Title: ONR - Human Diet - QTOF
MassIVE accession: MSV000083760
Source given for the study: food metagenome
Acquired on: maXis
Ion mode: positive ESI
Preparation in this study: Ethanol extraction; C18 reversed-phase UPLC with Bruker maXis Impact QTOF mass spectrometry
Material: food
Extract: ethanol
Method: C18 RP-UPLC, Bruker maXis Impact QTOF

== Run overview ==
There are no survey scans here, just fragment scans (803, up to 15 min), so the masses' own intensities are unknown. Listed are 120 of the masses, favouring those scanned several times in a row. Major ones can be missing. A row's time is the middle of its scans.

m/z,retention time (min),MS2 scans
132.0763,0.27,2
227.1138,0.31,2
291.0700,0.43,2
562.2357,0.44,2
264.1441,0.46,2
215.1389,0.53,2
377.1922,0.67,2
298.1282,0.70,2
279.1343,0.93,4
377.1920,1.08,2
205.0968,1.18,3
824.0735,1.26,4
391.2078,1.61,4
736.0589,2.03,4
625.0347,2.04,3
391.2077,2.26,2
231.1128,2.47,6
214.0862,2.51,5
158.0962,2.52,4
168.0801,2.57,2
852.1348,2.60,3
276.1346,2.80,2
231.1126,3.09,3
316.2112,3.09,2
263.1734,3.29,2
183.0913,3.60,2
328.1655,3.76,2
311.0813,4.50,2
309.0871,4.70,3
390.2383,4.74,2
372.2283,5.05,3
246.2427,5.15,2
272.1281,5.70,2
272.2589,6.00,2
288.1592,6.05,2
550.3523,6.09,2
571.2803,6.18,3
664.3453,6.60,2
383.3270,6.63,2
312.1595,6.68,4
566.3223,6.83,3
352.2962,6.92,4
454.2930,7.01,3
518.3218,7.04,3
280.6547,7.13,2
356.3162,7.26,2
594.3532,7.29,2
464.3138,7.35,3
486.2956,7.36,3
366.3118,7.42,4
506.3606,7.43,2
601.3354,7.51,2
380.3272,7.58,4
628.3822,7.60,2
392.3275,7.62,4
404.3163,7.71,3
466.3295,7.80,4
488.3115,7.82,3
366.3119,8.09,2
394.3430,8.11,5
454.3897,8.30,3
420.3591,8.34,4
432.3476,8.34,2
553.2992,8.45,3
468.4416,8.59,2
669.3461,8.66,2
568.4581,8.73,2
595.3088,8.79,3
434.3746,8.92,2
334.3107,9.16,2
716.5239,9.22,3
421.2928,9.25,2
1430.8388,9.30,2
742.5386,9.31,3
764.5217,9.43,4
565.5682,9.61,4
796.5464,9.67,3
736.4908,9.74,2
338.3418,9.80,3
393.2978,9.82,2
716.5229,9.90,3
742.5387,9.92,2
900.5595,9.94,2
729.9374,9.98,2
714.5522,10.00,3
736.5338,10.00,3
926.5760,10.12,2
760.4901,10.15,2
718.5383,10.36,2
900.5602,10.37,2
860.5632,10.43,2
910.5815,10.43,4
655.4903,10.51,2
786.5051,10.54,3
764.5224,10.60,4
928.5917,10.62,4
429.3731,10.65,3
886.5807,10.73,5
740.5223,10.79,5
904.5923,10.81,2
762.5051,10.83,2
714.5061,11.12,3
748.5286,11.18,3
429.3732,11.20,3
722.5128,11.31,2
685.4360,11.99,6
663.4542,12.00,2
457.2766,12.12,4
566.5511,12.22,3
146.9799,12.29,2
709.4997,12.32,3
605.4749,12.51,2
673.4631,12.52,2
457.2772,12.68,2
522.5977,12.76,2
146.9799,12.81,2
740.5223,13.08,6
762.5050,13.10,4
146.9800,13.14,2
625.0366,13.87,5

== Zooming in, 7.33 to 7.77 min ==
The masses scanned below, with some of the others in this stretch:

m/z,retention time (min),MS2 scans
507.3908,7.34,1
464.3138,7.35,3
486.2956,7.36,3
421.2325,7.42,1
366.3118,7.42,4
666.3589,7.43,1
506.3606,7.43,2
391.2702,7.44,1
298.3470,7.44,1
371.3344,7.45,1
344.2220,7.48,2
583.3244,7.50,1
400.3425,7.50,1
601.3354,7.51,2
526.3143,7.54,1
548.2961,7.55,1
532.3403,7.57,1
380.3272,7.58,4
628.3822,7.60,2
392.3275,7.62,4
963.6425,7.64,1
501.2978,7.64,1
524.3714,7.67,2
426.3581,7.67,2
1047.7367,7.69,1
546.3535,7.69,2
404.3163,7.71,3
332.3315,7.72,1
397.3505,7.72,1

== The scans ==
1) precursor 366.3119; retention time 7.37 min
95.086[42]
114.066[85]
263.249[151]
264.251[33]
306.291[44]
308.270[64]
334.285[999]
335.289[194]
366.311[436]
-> Likely formula C21H39N3O2 ([M+H]+, ion C21H40N3O2+). Estimated probability 0.70.
Assigned peaks: 95.086 C7H11+; 114.066 C4H8N3O+; 263.249 C17H31N2+; 308.270 C18H34N3O+; 334.285 C20H36N3O+; 366.311 C21H40N3O2+ (precursor)

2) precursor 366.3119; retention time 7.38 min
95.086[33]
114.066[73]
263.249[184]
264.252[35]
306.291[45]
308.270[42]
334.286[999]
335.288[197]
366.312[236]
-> Likely formula C21H39N3O2 ([M+H]+, ion C21H40N3O2+). Estimated probability 0.70.
Assigned peaks: 114.066 C4H8N3O+; 263.249 C17H31N2+; 306.291 C19H36N3+; 334.286 C20H36N3O+; 366.312 C21H40N3O2+ (precursor)

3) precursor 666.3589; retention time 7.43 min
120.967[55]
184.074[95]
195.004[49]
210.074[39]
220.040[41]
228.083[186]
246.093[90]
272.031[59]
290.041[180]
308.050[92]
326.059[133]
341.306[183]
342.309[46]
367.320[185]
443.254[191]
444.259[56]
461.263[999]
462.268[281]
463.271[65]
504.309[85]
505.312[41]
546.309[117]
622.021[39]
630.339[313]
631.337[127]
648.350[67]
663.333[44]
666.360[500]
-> Likely formula C29H58NO12P ([M+Na]+, ion C29H58NNaO12P+). Estimated probability 0.95. Class: Glycerophospholipids.
Assigned peaks: 184.074 C5H15NO4P+; 290.041 C8H14NNaO7P+; 341.306 C24H39N+•; 367.320 C23H43O3+; 443.254 C21H41NaO6P+; 461.263 C21H43NaO7P+; 504.309 C25H47NO7P+; 666.360 C29H58NNaO12P+ (precursor)
Chance of each structure for C29H58NO12P [M+Na]+: 11% CCCCCCCCCCCCCCCCCC(=O)OCC(O)COP(=O)(O)OCCNCC1(O)OCC(O)C(O)C1O; 5% CCCCCCCCCCCCCCCCCC(=O)OCC(O)COP(=O)(O)OCCNC1OC(CO)C(O)C(O)C1O (in silico); 4% CCCCCCCCCCCCCCCCCC(=O)OC(CO)COP(=O)(O)OCCNCC1(O)OCC(O)C(O)C1O; 80% other

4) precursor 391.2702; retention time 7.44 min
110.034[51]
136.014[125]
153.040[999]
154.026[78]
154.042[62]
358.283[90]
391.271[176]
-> By mass alone: 110.034 C4H4N3O+. Tentative formulas, best first: C21H35N4O3+ 0.47.

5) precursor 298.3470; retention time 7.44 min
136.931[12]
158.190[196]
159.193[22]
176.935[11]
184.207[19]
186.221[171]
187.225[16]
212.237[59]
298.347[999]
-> The ion is C20H44N+. Estimated probability 1.00. Class: Organonitrogen compounds.
Assigned peaks: 158.190 C10H24N+; 186.221 C12H28N+; 212.237 C14H30N+; 298.347 C20H44N+ (precursor)

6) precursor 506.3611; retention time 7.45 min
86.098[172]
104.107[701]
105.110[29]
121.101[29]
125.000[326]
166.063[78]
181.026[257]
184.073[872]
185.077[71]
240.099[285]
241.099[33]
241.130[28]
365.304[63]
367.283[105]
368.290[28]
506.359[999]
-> A weak lead: LPC O-18:2, C26H52NO6P, [M+H]+. Estimated probability 0.51.
Assigned peaks: 104.107 C5H14NO+; 125.000 C2H6O4P+; 166.063 C5H13NO3P+; 181.026 C5H10O5P+; 184.073 C5H15NO4P+; 240.099 C8H19NO5P+; 365.304 C23H41O3+; 506.359 C26H53NO6P+ (precursor)

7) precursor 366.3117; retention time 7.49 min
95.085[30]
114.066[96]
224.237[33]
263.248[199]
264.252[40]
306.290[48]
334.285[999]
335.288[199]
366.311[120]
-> Likely formula C21H39N3O2 ([M+H]+, ion C21H40N3O2+). Estimated probability 0.70.
Assigned peaks: 114.066 C4H8N3O+; 263.248 C17H31N2+; 306.290 C19H36N3+; 334.285 C20H36N3O+; 366.311 C21H40N3O2+ (precursor)

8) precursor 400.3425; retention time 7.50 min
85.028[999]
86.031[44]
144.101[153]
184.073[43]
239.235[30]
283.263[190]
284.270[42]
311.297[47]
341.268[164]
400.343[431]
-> Lipid: CAR 16:0 (C23H45NO4, [M+H]+). Branching and the place of the chain on the backbone are not determined.
Assigned peaks: 85.028 C4H5O2+; 144.101 C7H14NO2+; 283.263 C18H35O2+; 341.268 C20H37O4+; 400.343 C23H46NO4+ (precursor)

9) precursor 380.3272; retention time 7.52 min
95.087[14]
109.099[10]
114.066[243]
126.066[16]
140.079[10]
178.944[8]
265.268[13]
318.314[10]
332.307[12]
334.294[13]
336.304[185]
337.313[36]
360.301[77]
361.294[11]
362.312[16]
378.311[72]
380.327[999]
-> Best ion formula, uncertain: C22H42N3O2+. A better scan would help confirm this.

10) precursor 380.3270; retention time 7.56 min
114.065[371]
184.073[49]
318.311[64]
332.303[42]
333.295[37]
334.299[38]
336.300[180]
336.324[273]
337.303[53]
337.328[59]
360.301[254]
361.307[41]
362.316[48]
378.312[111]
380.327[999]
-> Best ion formula, uncertain: C22H42N3O2+.

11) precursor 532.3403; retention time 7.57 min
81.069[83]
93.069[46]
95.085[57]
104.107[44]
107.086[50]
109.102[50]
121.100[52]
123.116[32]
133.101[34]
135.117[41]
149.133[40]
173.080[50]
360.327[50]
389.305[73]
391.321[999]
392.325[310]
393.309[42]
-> lysophosphatidylethanolamine; LPE 22:3; C27H50NO7P; [M+H]+.
Assigned peaks: 81.069 C6H9+; 93.069 C7H9+; 95.085 C7H11+; 107.086 C8H11+; 109.102 C8H13+; 121.100 C9H13+; 135.117 C10H15+; 173.080 C8H13O4+; 360.327 C24H42NO+; 389.305 C25H41O3+; 391.321 C25H43O3+

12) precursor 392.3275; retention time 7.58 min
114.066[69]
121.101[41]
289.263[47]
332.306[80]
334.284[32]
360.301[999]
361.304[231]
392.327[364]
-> Neutral losses: CH4O to 360.301. By mass alone: 114.066 C4H8N3O+. Tentative formulas, best first: C23H42N3O2+ 0.46.

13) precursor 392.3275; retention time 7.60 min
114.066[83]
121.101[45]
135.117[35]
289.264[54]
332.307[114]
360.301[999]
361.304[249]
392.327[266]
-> Neutral losses: CH4O to 360.301, C2H4O2 to 332.307. By mass alone: 114.066 C4H8N3O+. Tentative formulas, best first: C23H42N3O2+ 0.42.

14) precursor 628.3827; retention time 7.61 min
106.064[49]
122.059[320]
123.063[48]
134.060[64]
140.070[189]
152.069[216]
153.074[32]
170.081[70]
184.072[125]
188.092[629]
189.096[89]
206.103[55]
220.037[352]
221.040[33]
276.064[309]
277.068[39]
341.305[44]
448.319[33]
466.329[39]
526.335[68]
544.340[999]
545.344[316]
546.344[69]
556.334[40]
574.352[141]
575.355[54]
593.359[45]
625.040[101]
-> By mass alone: 170.081 C8H12NO3+, 140.070 C7H10NO2+, 122.059 C7H8NO+.

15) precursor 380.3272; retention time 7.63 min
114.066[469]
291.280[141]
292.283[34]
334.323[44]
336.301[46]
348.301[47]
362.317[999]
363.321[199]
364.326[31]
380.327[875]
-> Likely formula C22H41N3O2 ([M+H]+, ion C22H42N3O2+). Estimated probability 0.91.
Assigned peaks: 114.066 C4H8N3O+; 336.301 C20H38N3O+; 348.301 C21H38N3O+; 362.317 C22H40N3O+; 380.327 C22H42N3O2+ (precursor)

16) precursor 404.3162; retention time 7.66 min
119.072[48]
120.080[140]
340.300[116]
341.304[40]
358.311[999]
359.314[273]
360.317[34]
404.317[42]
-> Likely formula C25H41NO3 ([M+H]+, ion C25H42NO3+). Estimated probability 0.87.
Assigned peaks: 120.080 C8H10N+; 340.300 C24H38N+; 358.311 C24H40NO+; 404.317 C25H42NO3+ (precursor)

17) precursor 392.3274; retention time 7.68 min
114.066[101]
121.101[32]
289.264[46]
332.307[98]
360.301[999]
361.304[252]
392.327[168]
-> Neutral losses: CH4O to 360.301. By mass alone: 114.066 C4H8N3O+. Tentative formulas, best first: C23H42N3O2+ 0.38.

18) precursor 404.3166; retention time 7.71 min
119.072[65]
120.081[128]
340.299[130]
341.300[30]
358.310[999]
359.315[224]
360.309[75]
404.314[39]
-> Likely formula C25H41NO3 ([M+H]+, ion C25H42NO3+). Estimated probability 0.86.
Assigned peaks: 120.081 C8H10N+; 340.299 C24H38N+; 358.310 C24H40NO+; 404.314 C25H42NO3+ (precursor)

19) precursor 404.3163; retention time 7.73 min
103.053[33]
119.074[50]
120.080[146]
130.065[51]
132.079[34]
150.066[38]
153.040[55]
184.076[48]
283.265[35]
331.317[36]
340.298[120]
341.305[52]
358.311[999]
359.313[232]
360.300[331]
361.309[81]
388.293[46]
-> Likely formula C25H41NO3 ([M+H]+, ion C25H42NO3+).

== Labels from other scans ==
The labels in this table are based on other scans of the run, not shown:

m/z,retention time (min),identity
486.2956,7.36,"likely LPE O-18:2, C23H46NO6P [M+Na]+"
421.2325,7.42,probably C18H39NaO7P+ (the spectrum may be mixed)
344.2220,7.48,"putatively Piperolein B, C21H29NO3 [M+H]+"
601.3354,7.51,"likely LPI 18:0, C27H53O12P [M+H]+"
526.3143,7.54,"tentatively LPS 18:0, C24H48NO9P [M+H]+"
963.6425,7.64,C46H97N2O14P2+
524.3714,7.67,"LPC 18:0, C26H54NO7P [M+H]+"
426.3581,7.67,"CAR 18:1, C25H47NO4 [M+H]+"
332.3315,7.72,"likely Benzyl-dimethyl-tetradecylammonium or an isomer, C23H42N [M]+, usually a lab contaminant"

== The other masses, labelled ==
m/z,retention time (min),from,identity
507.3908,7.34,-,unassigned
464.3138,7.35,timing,probably [M+H]+ of the molecule that gives 486.2956 (likely LPE O-18:2)
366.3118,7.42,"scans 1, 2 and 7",probably C21H39N3O2 [M+H]+
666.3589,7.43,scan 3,probably C29H58NO12P [M+Na]+
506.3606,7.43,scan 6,"tentatively LPC O-18:2, C26H52NO6P [M+H]+"
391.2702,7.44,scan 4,unassigned
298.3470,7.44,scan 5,C20H44N+
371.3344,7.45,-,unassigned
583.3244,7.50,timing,probably [M+H-H2O]+ of the molecule that gives 601.3354 (likely LPI 18:0)
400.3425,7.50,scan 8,"CAR 16:0, C23H45NO4 [M+H]+"
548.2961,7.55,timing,probably [M+Na]+ of the molecule that gives 526.3143 (tentatively LPS 18:0)
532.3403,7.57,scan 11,"LPE 22:3, C27H50NO7P [M+H]+"
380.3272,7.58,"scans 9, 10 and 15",probably C22H41N3O2 [M+H]+
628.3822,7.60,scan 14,unassigned
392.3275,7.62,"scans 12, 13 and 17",unassigned
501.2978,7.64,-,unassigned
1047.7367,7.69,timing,probably [2M+H]+ of the molecule that gives 524.3714 (LPC 18:0)
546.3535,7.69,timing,probably [M+Na]+ of the molecule that gives 524.3714 (LPC 18:0)
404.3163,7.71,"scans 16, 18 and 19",probably C25H41NO3 [M+H]+
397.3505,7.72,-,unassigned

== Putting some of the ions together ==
- At 7.36 min, 2 masses probably come from one molecule, likely LPE O-18:2 (C23H46NO6P): 486.2956 [M+Na]+ and 464.3138 [M+H]+.
- At 7.51 min, 2 masses probably come from one molecule, likely LPI 18:0 (C27H53O12P): 601.3354 [M+H]+ and 583.3244 [M+H-H2O]+.
- At 7.54 min, 2 masses probably come from one molecule, tentatively LPS 18:0 (C24H48NO9P): 526.3143 [M+H]+ and 548.2961 [M+Na]+.
- At 7.67 min, 3 masses probably come from one molecule, LPC 18:0 (C26H54NO7P): 524.3714 [M+H]+, 546.3535 [M+Na]+ and 1047.7367 [2M+H]+.